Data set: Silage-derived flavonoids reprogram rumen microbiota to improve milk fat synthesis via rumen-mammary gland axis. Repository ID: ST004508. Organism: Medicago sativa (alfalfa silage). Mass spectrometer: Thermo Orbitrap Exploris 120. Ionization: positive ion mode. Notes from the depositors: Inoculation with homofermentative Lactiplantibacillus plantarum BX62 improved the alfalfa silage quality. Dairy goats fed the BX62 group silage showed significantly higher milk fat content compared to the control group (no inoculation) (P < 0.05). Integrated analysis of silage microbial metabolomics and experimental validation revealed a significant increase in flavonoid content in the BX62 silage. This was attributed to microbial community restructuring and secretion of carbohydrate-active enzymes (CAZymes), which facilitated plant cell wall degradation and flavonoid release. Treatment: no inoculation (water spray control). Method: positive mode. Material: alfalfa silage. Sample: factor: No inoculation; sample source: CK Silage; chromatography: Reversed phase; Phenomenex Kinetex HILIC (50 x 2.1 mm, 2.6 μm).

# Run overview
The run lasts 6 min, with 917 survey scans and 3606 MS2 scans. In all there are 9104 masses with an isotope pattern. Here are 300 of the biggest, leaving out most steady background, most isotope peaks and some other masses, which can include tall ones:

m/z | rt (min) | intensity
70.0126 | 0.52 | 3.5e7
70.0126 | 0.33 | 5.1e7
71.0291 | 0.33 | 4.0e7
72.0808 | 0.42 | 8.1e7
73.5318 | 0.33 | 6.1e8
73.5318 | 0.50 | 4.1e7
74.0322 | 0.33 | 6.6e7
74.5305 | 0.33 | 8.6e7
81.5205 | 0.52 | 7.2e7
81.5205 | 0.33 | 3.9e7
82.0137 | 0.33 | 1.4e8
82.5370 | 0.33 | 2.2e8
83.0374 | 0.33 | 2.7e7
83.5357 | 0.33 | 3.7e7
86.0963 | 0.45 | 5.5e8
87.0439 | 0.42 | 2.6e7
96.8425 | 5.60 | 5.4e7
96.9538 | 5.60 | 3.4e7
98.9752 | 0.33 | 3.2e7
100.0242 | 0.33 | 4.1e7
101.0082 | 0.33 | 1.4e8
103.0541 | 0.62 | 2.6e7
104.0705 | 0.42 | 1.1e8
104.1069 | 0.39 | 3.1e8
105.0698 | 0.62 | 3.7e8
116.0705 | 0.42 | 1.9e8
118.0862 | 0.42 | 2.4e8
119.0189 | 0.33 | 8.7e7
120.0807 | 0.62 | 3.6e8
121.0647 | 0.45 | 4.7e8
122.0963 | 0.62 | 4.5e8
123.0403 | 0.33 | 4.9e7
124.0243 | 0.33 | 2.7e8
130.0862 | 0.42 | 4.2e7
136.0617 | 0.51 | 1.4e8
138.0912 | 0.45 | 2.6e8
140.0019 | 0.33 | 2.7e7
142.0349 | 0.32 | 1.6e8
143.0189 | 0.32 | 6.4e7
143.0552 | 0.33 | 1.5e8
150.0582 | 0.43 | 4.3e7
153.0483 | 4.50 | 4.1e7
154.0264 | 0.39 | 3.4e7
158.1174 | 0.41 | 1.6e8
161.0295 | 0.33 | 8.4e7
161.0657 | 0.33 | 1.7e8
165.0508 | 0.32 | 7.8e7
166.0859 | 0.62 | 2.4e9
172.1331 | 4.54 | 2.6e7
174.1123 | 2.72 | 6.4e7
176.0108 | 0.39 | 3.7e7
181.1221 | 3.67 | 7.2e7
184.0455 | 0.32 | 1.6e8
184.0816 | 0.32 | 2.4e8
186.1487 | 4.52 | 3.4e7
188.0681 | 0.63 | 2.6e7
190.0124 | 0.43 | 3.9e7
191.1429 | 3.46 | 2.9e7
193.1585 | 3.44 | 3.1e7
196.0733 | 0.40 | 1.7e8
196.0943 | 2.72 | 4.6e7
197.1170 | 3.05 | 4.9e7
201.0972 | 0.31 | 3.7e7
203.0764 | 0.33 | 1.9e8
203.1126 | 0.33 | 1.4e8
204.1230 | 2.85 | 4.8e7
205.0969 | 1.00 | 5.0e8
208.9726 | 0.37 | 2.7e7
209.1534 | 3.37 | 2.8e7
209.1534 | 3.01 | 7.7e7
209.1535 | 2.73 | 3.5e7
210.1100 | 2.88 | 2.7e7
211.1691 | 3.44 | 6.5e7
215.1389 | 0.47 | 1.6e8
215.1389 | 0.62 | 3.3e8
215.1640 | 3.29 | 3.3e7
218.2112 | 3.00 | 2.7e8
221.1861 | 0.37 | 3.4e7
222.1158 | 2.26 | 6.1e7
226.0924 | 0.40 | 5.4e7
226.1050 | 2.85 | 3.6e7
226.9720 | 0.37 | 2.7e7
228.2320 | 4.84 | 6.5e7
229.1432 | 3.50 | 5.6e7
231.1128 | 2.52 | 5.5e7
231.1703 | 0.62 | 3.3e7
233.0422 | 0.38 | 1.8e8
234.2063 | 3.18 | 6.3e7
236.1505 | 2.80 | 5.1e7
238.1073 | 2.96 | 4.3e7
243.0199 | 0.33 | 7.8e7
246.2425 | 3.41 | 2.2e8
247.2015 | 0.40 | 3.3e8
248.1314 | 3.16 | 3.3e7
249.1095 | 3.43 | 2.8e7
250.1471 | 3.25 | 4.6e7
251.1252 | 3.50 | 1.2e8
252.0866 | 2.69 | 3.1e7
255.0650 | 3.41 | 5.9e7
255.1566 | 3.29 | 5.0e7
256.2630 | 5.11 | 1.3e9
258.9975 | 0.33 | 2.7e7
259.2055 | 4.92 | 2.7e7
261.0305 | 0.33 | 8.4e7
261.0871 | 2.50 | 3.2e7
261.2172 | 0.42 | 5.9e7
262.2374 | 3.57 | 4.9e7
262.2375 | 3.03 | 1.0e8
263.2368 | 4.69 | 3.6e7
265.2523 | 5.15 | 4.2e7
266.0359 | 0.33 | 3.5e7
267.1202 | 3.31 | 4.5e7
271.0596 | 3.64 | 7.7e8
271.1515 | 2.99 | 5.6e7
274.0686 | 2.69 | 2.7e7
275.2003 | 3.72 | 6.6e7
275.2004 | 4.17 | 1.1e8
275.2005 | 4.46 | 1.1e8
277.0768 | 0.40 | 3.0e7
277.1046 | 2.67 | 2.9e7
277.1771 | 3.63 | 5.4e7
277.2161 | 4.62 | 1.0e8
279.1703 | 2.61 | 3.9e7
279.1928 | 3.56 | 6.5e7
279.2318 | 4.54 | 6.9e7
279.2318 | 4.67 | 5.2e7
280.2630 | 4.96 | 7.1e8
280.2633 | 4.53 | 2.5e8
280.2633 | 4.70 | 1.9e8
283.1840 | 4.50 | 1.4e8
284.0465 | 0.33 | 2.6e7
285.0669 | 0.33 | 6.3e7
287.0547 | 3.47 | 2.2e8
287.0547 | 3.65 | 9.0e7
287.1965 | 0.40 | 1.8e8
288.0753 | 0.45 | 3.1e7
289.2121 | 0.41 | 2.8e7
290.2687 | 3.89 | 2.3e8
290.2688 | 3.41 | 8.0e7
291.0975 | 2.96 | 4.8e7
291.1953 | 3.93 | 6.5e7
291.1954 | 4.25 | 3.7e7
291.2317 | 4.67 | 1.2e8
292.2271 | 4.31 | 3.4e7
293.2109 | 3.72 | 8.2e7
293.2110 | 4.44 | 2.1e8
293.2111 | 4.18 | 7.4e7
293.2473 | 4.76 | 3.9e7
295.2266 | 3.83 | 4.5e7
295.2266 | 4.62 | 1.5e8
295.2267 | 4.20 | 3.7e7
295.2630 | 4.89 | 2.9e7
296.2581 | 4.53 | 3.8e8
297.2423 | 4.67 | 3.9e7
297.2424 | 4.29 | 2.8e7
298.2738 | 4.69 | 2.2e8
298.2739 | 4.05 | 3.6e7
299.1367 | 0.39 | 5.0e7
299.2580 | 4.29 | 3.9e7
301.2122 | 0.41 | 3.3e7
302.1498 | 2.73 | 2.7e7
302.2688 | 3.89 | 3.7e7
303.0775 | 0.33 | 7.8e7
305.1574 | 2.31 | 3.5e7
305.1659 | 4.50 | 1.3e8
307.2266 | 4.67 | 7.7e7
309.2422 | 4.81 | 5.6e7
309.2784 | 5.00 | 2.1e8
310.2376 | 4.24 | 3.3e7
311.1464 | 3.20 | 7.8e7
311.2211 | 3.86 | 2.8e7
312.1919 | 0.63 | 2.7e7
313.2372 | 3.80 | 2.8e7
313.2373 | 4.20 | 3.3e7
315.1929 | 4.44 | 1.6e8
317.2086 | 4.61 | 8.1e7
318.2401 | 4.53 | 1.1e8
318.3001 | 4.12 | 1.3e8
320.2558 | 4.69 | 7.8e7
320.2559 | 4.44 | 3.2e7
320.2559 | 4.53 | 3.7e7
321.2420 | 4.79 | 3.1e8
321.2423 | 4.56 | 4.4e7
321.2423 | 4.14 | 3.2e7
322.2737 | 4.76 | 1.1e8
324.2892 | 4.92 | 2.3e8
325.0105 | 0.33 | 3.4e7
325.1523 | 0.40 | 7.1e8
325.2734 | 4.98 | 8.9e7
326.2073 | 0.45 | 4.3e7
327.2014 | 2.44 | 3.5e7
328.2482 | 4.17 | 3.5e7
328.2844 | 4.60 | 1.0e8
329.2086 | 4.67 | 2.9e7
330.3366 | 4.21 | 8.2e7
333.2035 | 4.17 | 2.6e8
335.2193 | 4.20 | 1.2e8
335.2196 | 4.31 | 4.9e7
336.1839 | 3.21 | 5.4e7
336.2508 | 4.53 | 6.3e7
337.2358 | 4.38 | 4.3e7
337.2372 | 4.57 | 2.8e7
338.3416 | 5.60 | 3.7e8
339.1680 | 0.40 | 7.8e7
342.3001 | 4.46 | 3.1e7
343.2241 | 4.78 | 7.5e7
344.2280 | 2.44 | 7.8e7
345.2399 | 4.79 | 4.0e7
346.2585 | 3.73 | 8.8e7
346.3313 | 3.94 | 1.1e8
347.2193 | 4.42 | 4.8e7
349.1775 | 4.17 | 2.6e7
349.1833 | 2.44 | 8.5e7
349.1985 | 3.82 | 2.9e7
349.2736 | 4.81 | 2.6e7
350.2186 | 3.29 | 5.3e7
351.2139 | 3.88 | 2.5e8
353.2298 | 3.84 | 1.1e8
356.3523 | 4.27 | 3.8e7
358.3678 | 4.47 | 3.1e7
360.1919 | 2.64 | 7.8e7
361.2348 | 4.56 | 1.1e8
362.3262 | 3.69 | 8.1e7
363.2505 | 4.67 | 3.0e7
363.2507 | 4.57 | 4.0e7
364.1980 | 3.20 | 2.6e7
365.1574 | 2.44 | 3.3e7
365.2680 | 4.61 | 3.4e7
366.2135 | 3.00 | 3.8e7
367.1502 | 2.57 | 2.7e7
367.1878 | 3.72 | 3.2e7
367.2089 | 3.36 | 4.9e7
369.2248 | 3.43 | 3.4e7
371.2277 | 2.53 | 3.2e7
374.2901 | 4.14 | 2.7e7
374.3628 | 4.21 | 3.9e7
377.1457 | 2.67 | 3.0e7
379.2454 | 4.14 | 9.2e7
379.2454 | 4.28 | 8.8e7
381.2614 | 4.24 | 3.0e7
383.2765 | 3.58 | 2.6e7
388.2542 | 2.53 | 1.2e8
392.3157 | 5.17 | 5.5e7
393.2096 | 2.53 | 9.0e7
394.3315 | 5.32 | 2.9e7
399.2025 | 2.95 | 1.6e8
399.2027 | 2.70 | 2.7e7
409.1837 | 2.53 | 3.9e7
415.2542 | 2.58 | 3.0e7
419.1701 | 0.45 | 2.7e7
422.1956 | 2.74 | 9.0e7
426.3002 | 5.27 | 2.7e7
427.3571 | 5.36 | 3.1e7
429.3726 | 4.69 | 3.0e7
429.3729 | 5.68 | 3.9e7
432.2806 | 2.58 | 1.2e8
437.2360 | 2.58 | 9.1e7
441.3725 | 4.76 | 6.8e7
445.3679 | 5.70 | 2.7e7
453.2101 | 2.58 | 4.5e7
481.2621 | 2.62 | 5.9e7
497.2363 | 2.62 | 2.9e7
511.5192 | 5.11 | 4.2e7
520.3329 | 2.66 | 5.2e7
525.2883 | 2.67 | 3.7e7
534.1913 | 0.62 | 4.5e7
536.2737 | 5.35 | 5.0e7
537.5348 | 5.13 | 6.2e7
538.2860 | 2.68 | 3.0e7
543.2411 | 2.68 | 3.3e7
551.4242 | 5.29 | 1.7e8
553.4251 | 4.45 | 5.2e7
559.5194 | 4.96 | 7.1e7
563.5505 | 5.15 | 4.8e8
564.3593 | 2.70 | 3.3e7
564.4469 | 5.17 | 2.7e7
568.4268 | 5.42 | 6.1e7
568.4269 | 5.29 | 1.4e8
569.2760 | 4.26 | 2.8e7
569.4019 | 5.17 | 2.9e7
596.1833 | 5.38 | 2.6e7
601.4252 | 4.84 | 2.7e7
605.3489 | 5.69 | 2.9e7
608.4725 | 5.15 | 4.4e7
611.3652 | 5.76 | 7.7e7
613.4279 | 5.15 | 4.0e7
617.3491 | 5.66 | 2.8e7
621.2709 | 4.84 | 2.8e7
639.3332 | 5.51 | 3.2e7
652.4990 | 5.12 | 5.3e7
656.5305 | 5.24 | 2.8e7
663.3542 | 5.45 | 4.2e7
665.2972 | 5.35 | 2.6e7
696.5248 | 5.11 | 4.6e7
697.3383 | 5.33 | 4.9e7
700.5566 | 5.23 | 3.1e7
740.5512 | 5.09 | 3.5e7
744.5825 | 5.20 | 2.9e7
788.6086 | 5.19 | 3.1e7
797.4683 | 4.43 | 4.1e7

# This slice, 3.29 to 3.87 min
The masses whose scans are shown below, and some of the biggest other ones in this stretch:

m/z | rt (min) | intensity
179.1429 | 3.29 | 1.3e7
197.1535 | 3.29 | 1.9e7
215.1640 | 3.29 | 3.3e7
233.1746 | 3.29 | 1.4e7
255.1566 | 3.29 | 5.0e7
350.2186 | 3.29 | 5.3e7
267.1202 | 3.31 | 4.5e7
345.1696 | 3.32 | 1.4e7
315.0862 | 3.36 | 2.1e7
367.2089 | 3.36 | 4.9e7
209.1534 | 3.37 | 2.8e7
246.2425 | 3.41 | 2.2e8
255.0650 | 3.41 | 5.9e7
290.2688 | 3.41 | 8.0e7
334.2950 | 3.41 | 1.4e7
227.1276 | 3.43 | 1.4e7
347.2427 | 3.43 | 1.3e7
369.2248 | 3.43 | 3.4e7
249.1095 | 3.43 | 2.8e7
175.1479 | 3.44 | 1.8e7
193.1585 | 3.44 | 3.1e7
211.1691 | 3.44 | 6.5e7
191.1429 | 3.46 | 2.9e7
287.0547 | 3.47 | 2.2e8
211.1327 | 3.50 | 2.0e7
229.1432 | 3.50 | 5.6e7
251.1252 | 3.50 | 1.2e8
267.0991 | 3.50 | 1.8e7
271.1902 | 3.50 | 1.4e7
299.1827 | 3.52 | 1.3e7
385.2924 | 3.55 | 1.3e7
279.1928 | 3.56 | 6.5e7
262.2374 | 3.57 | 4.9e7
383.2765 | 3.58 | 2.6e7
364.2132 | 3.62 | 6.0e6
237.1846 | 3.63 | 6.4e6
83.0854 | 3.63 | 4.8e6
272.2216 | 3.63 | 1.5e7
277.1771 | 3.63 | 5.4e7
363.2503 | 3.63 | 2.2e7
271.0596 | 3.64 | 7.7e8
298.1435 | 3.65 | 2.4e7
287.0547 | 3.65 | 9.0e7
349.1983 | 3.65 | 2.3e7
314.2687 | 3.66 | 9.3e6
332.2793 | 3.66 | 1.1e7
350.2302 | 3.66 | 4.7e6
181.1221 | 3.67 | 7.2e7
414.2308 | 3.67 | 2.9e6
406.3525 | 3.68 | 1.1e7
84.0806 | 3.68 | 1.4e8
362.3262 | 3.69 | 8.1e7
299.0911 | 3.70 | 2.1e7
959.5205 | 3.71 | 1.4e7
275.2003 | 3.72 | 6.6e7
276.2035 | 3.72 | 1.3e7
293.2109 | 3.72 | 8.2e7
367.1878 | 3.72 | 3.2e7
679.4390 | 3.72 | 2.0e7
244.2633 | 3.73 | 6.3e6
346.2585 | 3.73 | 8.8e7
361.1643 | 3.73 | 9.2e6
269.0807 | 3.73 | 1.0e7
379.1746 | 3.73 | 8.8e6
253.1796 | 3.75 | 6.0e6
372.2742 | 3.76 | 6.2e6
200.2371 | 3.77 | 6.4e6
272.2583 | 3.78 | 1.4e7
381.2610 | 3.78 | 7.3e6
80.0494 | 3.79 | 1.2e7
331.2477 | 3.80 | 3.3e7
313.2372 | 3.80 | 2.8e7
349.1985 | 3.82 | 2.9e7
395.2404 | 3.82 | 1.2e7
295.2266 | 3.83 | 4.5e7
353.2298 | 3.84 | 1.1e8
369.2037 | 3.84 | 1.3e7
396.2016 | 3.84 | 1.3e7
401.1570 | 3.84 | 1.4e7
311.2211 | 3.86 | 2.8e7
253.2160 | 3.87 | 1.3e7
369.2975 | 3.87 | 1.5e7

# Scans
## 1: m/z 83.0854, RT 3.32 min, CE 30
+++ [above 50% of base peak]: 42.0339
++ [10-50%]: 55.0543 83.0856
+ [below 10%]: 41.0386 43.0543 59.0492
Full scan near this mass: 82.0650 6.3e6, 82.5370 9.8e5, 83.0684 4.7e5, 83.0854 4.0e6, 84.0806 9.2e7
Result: Composition C6H11+; not identified further. Some main peaks are unassigned, so the spectrum may be mixed.

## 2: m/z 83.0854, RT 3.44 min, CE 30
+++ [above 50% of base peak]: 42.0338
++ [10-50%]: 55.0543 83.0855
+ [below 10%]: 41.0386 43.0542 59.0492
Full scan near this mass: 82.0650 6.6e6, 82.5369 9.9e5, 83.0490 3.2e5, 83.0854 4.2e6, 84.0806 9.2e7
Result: Composition C6H11+; not identified further. Some main peaks are unassigned, so the spectrum may be mixed.

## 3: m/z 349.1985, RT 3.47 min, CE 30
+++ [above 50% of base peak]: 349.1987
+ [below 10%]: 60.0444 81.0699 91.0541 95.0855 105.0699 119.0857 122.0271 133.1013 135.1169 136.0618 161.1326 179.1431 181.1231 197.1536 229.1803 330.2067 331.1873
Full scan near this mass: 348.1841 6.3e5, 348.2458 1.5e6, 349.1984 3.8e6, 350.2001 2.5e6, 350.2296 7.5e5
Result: Mass differences fit H2O to 331.1873. By mass alone: 161.1326 C12H17+, 136.0618 C5H6N5+, 135.1169 C10H15+, 133.1013 C10H13+, 119.0857 C9H11+, 105.0699 C8H9+, 95.0855 C7H11+, 91.0541 C7H7+, 81.0699 C6H9+, 60.0444 C2H6NO+. Commonly read as 136.0618 (protonated adenine), 91.0541 (benzyl or tropylium), though other structures fit. Formula: undetermined. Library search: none.

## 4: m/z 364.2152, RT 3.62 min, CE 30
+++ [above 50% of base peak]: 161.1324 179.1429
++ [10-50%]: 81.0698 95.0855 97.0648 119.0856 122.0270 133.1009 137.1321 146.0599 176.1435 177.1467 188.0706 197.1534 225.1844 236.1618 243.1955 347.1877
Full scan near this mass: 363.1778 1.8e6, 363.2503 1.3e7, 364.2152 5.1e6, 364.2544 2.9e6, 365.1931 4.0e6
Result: Ion formula probably C17H34NO5S+. Estimated probability 0.70.
Fragment ions: 81.0698 C6H9+; 95.0855 C7H11+; 97.0648 C6H9O+; 119.0856 C9H11+; 122.0270 C3H8NO2S+; 133.1009 C10H13+; 137.1321 C10H17+; 146.0599 C9H8NO+; 161.1324 C12H17+; 176.1435 C12H18N+; 179.1429 C12H19O+; 197.1534 C12H21O2+ (loss of C5H13NO3S); 225.1844 C14H25O2+ (loss of C3H9NO3S); 243.1955 C14H27O3+ (loss of C3H7NO2S); 347.1877 C17H31O5S+ (loss of NH3)

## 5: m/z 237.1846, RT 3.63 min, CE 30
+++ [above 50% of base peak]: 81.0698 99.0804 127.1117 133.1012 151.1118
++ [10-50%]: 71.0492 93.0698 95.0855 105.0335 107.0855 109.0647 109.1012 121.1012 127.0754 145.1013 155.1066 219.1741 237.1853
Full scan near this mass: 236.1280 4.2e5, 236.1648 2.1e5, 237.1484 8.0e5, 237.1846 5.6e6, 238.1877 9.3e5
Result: Composition C15H25O2+; not identified further. Estimated probability 1.00.
Fragment ions: 71.0492 C4H7O+ (loss of C11H18O); 81.0698 C6H9+ (loss of C9H16O2); 93.0698 C7H9+ (loss of C8H16O2); 95.0855 C7H11+ (loss of C8H14O2); 99.0804 C6H11O+ (loss of C9H14O); 105.0335 C7H5O+; 107.0855 C8H11+ (loss of C7H14O2); 109.0647 C7H9O+ (loss of C8H16O); 109.1012 C8H13+ (loss of C7H12O2); 121.1012 C9H13+ (loss of C6H12O2); 127.0754 C7H11O2+ (loss of C8H14); 127.1117 C8H15O+ (loss of C7H10O); 133.1012 C10H13+ (loss of C5H12O2); 151.1118 C10H15O+ (loss of C5H10O); 155.1066 C9H15O2+ (loss of C6H10); 219.1741 C15H23O+ (loss of H2O); 237.1853 C15H25O2+ (precursor)

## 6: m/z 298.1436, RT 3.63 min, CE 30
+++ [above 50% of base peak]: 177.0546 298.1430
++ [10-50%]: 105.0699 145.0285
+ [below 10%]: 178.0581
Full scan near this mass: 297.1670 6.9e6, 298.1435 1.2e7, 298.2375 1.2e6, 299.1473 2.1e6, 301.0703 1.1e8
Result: Composition C18H20NO3+; not identified further. Estimated probability 1.00. Likely class: Cinnamic acids and derivatives.
Fragment ions: 105.0699 C8H9+ (loss of C10H11NO3); 145.0285 C9H5O2+ (loss of C9H15NO); 177.0546 C10H9O3+ (loss of C8H11N); 298.1430 C18H20NO3+ (precursor)

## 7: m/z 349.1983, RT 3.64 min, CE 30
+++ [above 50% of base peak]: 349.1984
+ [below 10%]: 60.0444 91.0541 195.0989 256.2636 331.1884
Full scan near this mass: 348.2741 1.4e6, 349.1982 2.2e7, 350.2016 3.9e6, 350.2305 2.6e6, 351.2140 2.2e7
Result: Composition C18H30NaO5+; not identified further. Another ion of the same compound would help confirm this. Estimated probability 0.98.
Fragment ions: 91.0541 C7H7+; 195.0989 C9H16NaO3+ (loss of C9H14O2); 331.1884 C18H28NaO4+ (loss of H2O); 349.1984 C18H30NaO5+ (precursor)

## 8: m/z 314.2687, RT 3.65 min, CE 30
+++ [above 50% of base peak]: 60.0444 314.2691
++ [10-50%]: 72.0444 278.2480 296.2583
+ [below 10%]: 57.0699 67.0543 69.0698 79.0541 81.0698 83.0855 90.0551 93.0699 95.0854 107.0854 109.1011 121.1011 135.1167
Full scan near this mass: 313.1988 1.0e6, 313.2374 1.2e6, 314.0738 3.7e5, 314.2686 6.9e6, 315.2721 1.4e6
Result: Level 3: related to the [M+H]+ ion of 3-hydroxyhexadecanoyl glycine, CCCCCCCCCCCCCC(O)CC(=O)NCC(=O)O, with -O (-15.9949 Da). (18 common, 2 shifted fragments) Ion C18H36NO3+, neutral C18H35NO3. Most simply one oxygen fewer (a deoxy form), position undetermined. The scaffold is a hypothesis.
Fragment ions: 57.0699 C4H9+; 60.0444 C2H6NO+; 67.0543 C5H7+; 69.0698 C5H9+; 79.0541 C6H7+; 81.0698 C6H9+; 83.0855 C6H11+; 93.0699 C7H9+; 95.0854 C7H11+; 107.0854 C8H11+; 109.1011 C8H13+; 121.1011 C9H13+; 135.1167 C10H15+; 296.2583 C18H34NO2+ (loss of H2O); 314.2691 C18H36NO3+ (precursor)

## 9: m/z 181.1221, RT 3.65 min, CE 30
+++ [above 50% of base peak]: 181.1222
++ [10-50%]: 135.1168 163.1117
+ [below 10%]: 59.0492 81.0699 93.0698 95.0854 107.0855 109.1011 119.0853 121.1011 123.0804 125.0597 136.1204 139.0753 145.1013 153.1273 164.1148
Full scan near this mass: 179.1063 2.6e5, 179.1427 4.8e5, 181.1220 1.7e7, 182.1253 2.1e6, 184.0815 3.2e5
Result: Putatively Dihydroactinidiolide (C11H16O2, [M+H]+): CC1(C)CCCC2(C)OC(=O)C=C12. Class: Organoheterocyclic compounds / Benzofurans.
Fragment ions: 59.0492 C3H7O+ (loss of C8H10O); 81.0699 C6H9+ (loss of C5H8O2); 93.0698 C7H9+ (loss of C4H8O2); 95.0854 C7H11+ (loss of C4H6O2); 107.0855 C8H11+ (loss of C3H6O2); 109.1011 C8H13+ (loss of C3H4O2); 119.0853 C9H11+ (loss of C2H6O2); 121.1011 C9H13+ (loss of C2H4O2); 123.0804 C8H11O+ (loss of C3H6O); 125.0597 C7H9O2+ (loss of C4H8); 135.1168 C10H15+ (loss of CH2O2); 139.0753 C8H11O2+ (loss of C3H6); 145.1013 C11H13+ (loss of 2 H2O); 153.1273 C10H17O+ (loss of CO); 163.1117 C11H15O+ (loss of H2O); 181.1222 C11H17O2+ (precursor)

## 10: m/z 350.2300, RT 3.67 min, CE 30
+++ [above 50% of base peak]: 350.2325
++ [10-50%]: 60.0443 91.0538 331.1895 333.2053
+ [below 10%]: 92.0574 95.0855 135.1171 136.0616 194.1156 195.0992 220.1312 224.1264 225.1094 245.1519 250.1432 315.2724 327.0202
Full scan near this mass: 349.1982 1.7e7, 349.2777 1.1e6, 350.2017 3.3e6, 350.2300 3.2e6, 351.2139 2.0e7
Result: Composition C18H33NNaO4+; not identified further. Another ion of the same compound would help confirm this. Estimated probability 0.97.
Fragment ions: 60.0443 C2H6NO+; 91.0538 C7H7+; 95.0855 C7H11+; 135.1171 C10H15+; 194.1156 C9H17NNaO2+ (loss of C9H16O2); 195.0992 C9H16NaO3+ (loss of C9H17NO); 220.1312 C11H19NNaO2+ (loss of C7H14O2); 224.1264 C10H19NNaO3+ (loss of C8H14O); 225.1094 C10H18NaO4+ (loss of C8H15N); 245.1519 C14H22NaO2+ (loss of C4H11NO2); 350.2325 C18H33NNaO4+ (precursor)

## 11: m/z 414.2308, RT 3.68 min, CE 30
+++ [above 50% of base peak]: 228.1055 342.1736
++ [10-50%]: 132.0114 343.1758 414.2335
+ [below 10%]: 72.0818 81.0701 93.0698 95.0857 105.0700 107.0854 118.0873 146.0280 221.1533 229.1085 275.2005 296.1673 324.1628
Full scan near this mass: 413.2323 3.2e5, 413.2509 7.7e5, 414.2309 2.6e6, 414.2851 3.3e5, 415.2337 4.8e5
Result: C21H36NO5S+; most likely C21H35NO5S as [M+H]+. No structure assigned. Estimated probability 0.70.
Fragment ions: 72.0818 C4H10N+; 81.0701 C6H9+; 93.0698 C7H9+; 105.0700 C8H9+; 107.0854 C8H11+; 132.0114 C4H6NO2S+; 221.1533 C14H21O2+ (loss of C7H15NO3S); 228.1055 C11H18NO2S+ (loss of C10H18O3); 275.2005 C18H27O2+ (loss of C3H9NO3S); 296.1673 C16H26NO2S+ (loss of C5H10O3); 324.1628 C17H26NO3S+ (loss of C4H10O2); 342.1736 C17H28NO4S+ (loss of C4H8O); 414.2335 C21H36NO5S+ (precursor)

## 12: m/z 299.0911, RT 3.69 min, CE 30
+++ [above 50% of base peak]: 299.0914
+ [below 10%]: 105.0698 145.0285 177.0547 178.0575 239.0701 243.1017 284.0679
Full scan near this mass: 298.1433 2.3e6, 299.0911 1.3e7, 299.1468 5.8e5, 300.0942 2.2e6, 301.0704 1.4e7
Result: C17H15O5+; most likely C17H14O5 as [M+H]+. No structure assigned. Estimated probability 0.96.
Fragment ions: 105.0698 C8H9+ (loss of C9H6O5); 145.0285 C9H5O2+ (loss of C8H10O3); 177.0547 C10H9O3+ (loss of C7H6O2); 239.0701 C15H11O3+ (loss of C2H4O2); 243.1017 C15H15O3+ (loss of C2O2); 284.0679 C16H12O5+•; 299.0914 C17H15O5+ (precursor)

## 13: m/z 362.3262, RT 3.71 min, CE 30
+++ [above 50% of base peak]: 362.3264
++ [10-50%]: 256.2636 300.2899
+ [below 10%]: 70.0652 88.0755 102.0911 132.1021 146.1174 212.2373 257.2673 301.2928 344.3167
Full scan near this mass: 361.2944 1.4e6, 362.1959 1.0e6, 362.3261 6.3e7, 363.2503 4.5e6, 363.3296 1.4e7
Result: Composition C20H44NO4+; not identified further. Estimated probability 0.97. Likely class: Organonitrogen compounds.
Fragment ions: 70.0652 C4H8N+; 132.1021 C6H14NO2+; 146.1174 C7H16NO2+; 256.2636 C16H34NO+ (loss of C4H10O3); 300.2899 C18H38NO2+ (loss of C2H6O2); 362.3264 C20H44NO4+ (precursor)

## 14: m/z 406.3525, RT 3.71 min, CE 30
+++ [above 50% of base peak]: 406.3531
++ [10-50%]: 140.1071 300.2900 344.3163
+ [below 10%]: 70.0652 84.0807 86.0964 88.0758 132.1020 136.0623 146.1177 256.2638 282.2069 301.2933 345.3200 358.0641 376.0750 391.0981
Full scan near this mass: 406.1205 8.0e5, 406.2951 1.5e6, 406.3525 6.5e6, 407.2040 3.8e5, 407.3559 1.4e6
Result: Composition C22H48NO5+; not identified further. Estimated probability 0.97. Likely class: Organonitrogen compounds.
Fragment ions: 70.0652 C4H8N+; 132.1020 C6H14NO2+; 140.1071 C8H14NO+; 146.1177 C7H16NO2+; 256.2638 C16H34NO+ (loss of C6H14O4); 300.2900 C18H38NO2+ (loss of C4H10O3); 344.3163 C20H42NO3+ (loss of C2H6O2); 406.3531 C22H48NO5+ (precursor)

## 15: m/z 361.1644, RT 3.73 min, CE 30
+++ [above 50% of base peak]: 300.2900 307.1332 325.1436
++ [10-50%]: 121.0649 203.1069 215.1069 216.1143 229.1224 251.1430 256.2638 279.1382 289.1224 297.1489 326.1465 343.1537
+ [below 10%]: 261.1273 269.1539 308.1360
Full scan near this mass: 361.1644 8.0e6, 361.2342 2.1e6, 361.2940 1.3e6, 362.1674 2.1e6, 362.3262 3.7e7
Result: C20H25O6+; most likely C20H24O6 as [M+H]+. No structure assigned. Estimated probability 0.92.
Fragment ions: 121.0649 C8H9O+; 203.1069 C13H15O2+ (loss of C7H10O4); 215.1069 C14H15O2+ (loss of C6H10O4); 216.1143 C14H16O2+•; 229.1224 C15H17O2+ (loss of C5H8O4); 251.1430 C18H19O+ (loss of C2H6O5); 261.1273 C19H17O+; 269.1539 C18H21O2+ (loss of C2H4O4); 279.1382 C19H19O2+; 289.1224 C20H17O2+; 297.1489 C19H21O3+ (loss of CH2O2 + H2O); 307.1332 C20H19O3+ (loss of 3 H2O); 325.1436 C20H21O4+ (loss of 2 H2O); 343.1537 C20H23O5+ (loss of H2O)

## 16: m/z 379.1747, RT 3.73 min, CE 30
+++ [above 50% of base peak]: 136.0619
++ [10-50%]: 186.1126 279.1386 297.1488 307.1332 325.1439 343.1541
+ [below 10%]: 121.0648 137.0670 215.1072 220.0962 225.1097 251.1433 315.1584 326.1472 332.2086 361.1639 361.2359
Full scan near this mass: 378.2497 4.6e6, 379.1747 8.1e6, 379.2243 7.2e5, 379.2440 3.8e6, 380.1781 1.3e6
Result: Ion formula probably C20H27O7+.

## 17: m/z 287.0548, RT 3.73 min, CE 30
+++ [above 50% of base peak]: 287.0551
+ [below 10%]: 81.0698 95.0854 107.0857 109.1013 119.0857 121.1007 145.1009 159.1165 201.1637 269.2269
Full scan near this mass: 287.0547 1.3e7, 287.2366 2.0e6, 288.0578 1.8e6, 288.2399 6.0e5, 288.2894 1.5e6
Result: Ion formula probably C15H11O6+. Another ion of the same compound would help confirm this.

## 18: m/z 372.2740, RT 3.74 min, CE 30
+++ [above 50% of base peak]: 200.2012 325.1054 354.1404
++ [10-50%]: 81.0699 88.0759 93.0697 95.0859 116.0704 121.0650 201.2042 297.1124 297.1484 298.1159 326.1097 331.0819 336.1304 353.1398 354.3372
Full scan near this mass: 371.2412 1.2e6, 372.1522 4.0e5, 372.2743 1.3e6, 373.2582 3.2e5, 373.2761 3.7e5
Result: Ion formula probably C20H38NO5+. This scan alone may not settle the call.

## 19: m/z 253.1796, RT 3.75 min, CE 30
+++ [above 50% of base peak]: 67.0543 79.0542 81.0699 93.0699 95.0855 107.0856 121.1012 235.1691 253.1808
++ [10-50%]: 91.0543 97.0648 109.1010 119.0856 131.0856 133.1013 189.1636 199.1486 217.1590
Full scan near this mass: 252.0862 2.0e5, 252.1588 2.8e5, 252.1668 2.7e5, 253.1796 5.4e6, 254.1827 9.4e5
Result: Composition C15H25O3+; not identified further. Estimated probability 1.00.
Fragment ions: 67.0543 C5H7+ (loss of C10H18O3); 79.0542 C6H7+ (loss of C9H18O3); 81.0699 C6H9+ (loss of C9H16O3); 91.0543 C7H7+ (loss of C8H18O3); 93.0699 C7H9+ (loss of C8H16O3); 95.0855 C7H11+ (loss of C8H14O3); 97.0648 C6H9O+ (loss of C9H16O2); 107.0856 C8H11+ (loss of C7H14O3); 109.1010 C8H13+ (loss of C7H12O3); 119.0856 C9H11+ (loss of C6H14O3); 121.1012 C9H13+ (loss of C6H12O3); 131.0856 C10H11+; 133.1013 C10H13+ (loss of C5H12O3); 189.1636 C14H21+ (loss of CH2O2 + H2O); 199.1486 C15H19+ (loss of 3 H2O); 217.1590 C15H21O+ (loss of 2 H2O); 235.1691 C15H23O2+ (loss of H2O); 253.1808 C15H25O3+ (precursor)

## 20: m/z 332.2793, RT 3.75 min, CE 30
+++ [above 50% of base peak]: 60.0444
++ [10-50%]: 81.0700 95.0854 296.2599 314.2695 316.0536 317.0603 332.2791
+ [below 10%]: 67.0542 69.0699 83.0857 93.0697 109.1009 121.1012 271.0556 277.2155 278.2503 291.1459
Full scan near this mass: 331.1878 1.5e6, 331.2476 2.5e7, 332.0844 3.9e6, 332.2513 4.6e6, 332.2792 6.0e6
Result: C18H38NO4+; most likely C18H37NO4 as [M+H]+. No structure assigned. Estimated probability 0.84. The spectrum may be mixed.
Chance of each structure for C18H37NO4 [M+H]+: OCC(O)CCCCCCCCCCC1CCC(O)C(CO)N1 0.15; batzellaside A, CCCCCCCCCCC(O)CC1CC(O)C(O)C(CO)N1 0.03; something else 0.82
Fragment ions: 60.0444 C2H6NO+; 67.0542 C5H7+; 69.0699 C5H9+; 81.0700 C6H9+; 83.0857 C6H11+; 93.0697 C7H9+; 95.0854 C7H11+; 109.1009 C8H13+; 121.1012 C9H13+; 314.2695 C18H36NO3+ (loss of H2O); 332.2791 C18H38NO4+ (precursor)

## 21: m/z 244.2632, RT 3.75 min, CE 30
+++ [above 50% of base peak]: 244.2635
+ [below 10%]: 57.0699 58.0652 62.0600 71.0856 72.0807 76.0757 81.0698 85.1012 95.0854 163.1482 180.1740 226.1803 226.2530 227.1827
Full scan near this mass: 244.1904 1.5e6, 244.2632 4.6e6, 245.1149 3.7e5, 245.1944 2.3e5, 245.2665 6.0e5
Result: C15H34NO+; most likely C15H33NO as [M+H]+. No structure assigned. Estimated probability 0.86. Likely class: Organonitrogen compounds.
Chance of each structure for C15H33NO [M+H]+: 2-[dodecyl(methyl)amino]ethanol, CCCCCCCCCCCCN(C)CCO 0.15; something else 0.85
Fragment ions: 57.0699 C4H9+ (loss of C11H25NO); 58.0652 C3H8N+ (loss of C12H26O); 62.0600 C2H8NO+ (loss of C13H26); 71.0856 C5H11+ (loss of C10H23NO); 72.0807 C4H10N+ (loss of C11H24O); 76.0757 C3H10NO+ (loss of C12H24); 81.0698 C6H9+; 85.1012 C6H13+ (loss of C9H21NO); 95.0854 C7H11+; 226.2530 C15H32N+ (loss of H2O); 244.2635 C15H34NO+ (precursor)

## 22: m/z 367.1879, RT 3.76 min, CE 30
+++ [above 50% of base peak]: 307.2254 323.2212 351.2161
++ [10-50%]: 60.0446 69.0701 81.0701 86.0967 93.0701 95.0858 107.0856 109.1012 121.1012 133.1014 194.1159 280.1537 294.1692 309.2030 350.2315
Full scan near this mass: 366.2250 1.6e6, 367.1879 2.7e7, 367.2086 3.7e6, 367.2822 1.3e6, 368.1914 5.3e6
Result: By mass alone: 133.1014 C10H13+, 121.1012 C9H13+, 109.1012 C8H13+, 107.0856 C8H11+, 95.0858 C7H11+, 93.0701 C7H9+, 86.0967 C5H12N+, 81.0701 C6H9+, 69.0701 C5H9+, 60.0446 C2H6NO+. Commonly read as 86.0967 (leucine or isoleucine immonium), though other structures fit. Formula: undetermined. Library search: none.

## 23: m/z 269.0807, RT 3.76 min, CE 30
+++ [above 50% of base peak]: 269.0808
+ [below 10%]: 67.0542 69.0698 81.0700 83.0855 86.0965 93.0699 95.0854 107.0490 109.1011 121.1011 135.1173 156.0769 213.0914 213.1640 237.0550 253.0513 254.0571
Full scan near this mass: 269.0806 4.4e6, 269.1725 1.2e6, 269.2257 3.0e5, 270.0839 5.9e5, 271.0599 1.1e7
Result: Mass differences fit CH4O to 237.0550. By mass alone: 156.0769 C6H10N3O2+, 107.0490 C7H7O+, 86.0965 C5H12N+, 83.0855 C6H11+, 81.0700 C6H9+, 69.0698 C5H9+, 67.0542 C5H7+. Commonly read as 86.0965 (leucine or isoleucine immonium), though other structures fit. Formula: undetermined. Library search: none.

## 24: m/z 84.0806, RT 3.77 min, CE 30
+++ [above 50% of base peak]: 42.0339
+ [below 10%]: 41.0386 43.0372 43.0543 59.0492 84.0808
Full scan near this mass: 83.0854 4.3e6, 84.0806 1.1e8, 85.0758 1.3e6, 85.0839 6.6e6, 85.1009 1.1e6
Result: C5H10N+; most likely C5H9N as [M+H]+. No structure assigned. Estimated probability 0.88. Likely class: Organonitrogen compounds.
Chance of each structure for C5H9N [M+H]+: Isovaleronitrile, CC(C)CC#N 0.32; something else 0.68
Fragment ions: 41.0386 C3H5+ (loss of C2H5N); 42.0339 C2H4N+ (loss of C3H6); 43.0543 C3H7+ (loss of C2H3N); 84.0808 C5H10N+ (precursor)

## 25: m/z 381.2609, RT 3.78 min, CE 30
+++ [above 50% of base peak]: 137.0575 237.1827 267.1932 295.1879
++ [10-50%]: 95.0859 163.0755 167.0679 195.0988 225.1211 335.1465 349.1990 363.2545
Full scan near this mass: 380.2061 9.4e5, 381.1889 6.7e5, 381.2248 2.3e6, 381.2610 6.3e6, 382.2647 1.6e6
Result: By mass alone: 95.0859 C7H11+. Formula candidates: C20H38NaO5+ 0.40. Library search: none.

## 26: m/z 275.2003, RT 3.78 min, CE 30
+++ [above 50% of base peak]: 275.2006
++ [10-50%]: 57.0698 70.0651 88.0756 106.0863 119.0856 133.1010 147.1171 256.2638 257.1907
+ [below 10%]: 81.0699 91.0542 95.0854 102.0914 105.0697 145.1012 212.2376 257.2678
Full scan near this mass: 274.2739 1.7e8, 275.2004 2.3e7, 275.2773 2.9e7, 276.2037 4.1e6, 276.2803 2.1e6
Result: By mass alone: 147.1171 C11H15+, 145.1012 C11H13+, 133.1010 C10H13+, 119.0856 C9H11+, 105.0697 C8H9+, 95.0854 C7H11+, 91.0542 C7H7+, 81.0699 C6H9+, 70.0651 C4H8N+, 57.0698 C4H9+. Commonly read as 91.0542 (benzyl or tropylium), 70.0651 (proline immonium), though other structures fit. Formula: undetermined. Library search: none. The spectrum may be mixed.

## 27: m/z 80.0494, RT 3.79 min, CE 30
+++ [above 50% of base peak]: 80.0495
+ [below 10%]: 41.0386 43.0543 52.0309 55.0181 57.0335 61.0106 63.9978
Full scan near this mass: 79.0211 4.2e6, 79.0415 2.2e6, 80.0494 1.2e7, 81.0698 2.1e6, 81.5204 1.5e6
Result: Ion formula probably C5H6N+.

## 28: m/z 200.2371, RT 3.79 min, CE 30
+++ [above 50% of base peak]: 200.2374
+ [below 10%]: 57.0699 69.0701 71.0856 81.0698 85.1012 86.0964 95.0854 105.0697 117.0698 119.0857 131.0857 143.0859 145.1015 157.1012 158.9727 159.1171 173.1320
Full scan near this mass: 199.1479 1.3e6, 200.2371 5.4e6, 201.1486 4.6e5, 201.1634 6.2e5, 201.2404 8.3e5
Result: Composition C13H30N+; not identified further. Estimated probability 1.00.
Fragment ions: 57.0699 C4H9+ (loss of C9H21N); 69.0701 C5H9+; 71.0856 C5H11+ (loss of C8H19N); 85.1012 C6H13+ (loss of C7H17N); 86.0964 C5H12N+ (loss of C8H18); 200.2374 C13H30N+ (precursor)

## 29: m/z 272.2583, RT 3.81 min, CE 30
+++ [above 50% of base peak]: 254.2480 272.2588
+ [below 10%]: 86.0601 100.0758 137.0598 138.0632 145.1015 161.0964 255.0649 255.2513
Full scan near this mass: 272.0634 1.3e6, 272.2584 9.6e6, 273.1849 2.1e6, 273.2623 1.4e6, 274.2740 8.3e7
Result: Composition C16H34NO2+; not identified further. May be an in-source fragment. Estimated probability 1.00.
Fragment ions: 86.0601 C4H8NO+ (loss of C12H26O); 100.0758 C5H10NO+ (loss of C11H24O); 254.2480 C16H32NO+ (loss of H2O); 272.2588 C16H34NO2+ (precursor)

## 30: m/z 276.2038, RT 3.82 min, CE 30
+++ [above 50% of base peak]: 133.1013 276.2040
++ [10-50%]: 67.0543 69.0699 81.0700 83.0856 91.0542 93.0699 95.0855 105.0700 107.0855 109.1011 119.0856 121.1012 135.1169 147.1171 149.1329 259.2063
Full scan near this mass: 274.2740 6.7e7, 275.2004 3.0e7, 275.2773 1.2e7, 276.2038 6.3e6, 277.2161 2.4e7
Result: By mass alone: 149.1329 C11H17+, 135.1169 C10H15+, 121.1012 C9H13+, 109.1011 C8H13+, 107.0855 C8H11+, 95.0855 C7H11+, 93.0699 C7H9+, 83.0856 C6H11+, 81.0700 C6H9+, 69.0699 C5H9+, 67.0543 C5H7+. Formula: undetermined. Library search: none.

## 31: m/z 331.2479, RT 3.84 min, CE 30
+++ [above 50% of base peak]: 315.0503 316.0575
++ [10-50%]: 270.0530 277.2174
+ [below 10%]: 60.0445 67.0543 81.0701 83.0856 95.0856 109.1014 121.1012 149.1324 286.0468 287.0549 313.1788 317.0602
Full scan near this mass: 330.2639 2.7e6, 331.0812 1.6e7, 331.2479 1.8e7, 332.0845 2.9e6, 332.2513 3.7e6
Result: Composition C18H35O5+; not identified further. Another ion of the same compound would help confirm this. The spectrum may be mixed.

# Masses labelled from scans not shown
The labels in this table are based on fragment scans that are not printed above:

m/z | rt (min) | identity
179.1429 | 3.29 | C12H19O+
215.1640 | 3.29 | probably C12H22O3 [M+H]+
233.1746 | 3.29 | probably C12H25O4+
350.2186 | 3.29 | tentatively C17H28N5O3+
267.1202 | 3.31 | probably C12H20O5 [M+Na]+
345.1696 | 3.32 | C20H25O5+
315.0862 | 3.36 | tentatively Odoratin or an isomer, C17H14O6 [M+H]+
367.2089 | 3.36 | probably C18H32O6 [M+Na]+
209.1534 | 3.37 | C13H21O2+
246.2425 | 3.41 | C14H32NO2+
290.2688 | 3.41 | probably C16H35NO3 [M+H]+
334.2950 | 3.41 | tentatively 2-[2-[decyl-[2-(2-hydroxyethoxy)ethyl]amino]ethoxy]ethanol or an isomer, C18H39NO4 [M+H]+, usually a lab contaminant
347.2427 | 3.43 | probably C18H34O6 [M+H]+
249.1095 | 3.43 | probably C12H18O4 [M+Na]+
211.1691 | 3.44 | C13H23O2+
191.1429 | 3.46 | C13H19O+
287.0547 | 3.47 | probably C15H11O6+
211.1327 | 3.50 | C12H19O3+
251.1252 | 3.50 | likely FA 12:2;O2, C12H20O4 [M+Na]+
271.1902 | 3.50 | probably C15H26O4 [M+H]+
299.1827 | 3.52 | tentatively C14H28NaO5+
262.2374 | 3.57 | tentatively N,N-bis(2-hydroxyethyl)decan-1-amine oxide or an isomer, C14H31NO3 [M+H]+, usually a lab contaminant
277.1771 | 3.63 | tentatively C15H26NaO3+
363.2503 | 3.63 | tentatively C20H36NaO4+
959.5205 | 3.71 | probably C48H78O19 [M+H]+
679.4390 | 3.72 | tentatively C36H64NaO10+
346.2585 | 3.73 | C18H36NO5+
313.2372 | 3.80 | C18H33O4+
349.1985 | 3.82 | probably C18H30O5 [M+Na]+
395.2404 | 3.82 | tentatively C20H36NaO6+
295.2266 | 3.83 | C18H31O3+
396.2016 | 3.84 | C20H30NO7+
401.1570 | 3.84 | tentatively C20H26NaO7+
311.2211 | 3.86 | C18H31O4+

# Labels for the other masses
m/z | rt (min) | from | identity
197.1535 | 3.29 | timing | probably [M+H-2H2O]+ of the molecule that gives 233.1746 (C12H24O4)
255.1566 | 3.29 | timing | probably [M+Na]+ of the molecule that gives 233.1746 (C12H24O4)
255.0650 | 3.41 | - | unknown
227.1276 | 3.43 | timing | probably [M+H]+ of the molecule that gives 249.1095 (C12H18O4)
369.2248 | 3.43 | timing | probably [M+Na]+ of the molecule that gives 347.2427 (C18H34O6)
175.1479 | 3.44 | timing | probably [M+H-2H2O]+ of the molecule that gives 211.1691 (C13H22O2)
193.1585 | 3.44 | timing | probably [M+H-H2O]+ of the molecule that gives 211.1691 (C13H22O2)
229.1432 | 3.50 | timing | probably [M+H]+ of the molecule that gives 251.1252 (likely FA 12:2;O2)
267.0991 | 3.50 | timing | probably [M+K]+ of the molecule that gives 251.1252 (likely FA 12:2;O2)
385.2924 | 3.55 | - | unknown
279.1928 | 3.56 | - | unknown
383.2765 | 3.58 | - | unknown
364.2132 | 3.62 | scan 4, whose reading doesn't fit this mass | unknown
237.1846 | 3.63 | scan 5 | C15H25O2+
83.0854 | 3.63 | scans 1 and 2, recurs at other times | probably C6H11+ (the spectrum may be mixed) (perhaps background, or a peak's tail)
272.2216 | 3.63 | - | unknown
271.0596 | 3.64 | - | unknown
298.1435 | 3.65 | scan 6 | C18H20NO3+
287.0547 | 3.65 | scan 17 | tentatively C15H11O6+
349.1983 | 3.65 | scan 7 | probably C18H30NaO5+
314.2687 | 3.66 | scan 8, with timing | probably [M+H-H2O]+ of the molecule that gives 332.2793 (C18H37NO4)
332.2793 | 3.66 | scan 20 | probably C18H37NO4 [M+H]+ (the spectrum may be mixed)
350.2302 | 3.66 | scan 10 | probably C18H33NNaO4+
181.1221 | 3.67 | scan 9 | putatively Dihydroactinidiolide, C11H16O2 [M+H]+
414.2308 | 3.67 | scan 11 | probably C21H35NO5S [M+H]+
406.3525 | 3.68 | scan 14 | C22H48NO5+
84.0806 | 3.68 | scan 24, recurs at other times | probably C5H9N [M+H]+ (perhaps background, or a peak's tail)
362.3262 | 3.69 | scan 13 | C20H44NO4+
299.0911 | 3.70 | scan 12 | probably C17H14O5 [M+H]+
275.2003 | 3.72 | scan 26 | unknown
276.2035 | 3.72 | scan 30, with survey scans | probably an isotope peak of 275.2003
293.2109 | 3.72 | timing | probably [M+H-2H2O]+ of the molecule that gives 346.2585 (C18H32O5)
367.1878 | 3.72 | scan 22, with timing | probably [M+K]+ of the molecule that gives 346.2585 (C18H32O5)
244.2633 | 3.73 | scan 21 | probably C15H33NO [M+H]+
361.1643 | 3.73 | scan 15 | probably C20H24O6 [M+H]+
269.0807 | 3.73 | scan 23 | unknown
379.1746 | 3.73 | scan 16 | tentatively C20H27O7+
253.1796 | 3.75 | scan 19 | C15H25O3+
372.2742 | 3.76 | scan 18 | tentatively C20H38NO5+
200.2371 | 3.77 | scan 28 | C13H30N+
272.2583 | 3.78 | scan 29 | C16H34NO2+
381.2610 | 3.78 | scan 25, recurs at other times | unknown (perhaps background, or a peak's tail)
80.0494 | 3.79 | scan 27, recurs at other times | tentatively C5H6N+ (perhaps background, or a peak's tail)
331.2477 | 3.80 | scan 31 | probably C18H35O5+ (the spectrum may be mixed)
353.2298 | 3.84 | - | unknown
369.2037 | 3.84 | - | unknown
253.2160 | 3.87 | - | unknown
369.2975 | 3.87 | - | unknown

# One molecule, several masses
- At 3.29 min, 3 masses probably come from one molecule, C12H24O4: 233.1746 [M+H]+, 255.1566 [M+Na]+ and 197.1535 [M+H-2H2O]+.
- At 3.43 min, 2 masses probably come from one molecule, C18H34O6: 347.2427 [M+H]+ and 369.2248 [M+Na]+.
- At 3.43 min, 2 masses probably come from one molecule, C12H18O4: 249.1095 [M+Na]+ and 227.1276 [M+H]+.
- At 3.44 min, 3 masses probably come from one molecule, C13H22O2: 211.1691 [M+H]+, 193.1585 [M+H-H2O]+ and 175.1479 [M+H-2H2O]+.
- At 3.50 min, 3 masses probably come from one molecule, likely FA 12:2;O2 (C12H20O4): 251.1252 [M+Na]+, 229.1432 [M+H]+ and 267.0991 [M+K]+.
- At 3.66 min, 2 masses probably come from one molecule, C18H37NO4: 332.2793 [M+H]+ and 314.2687 [M+H-H2O]+.
- At 3.73 min, 3 masses probably come from one molecule, C18H32O5: 346.2585 [M+NH4]+, 367.1878 [M+K]+ and 293.2109 [M+H-2H2O]+.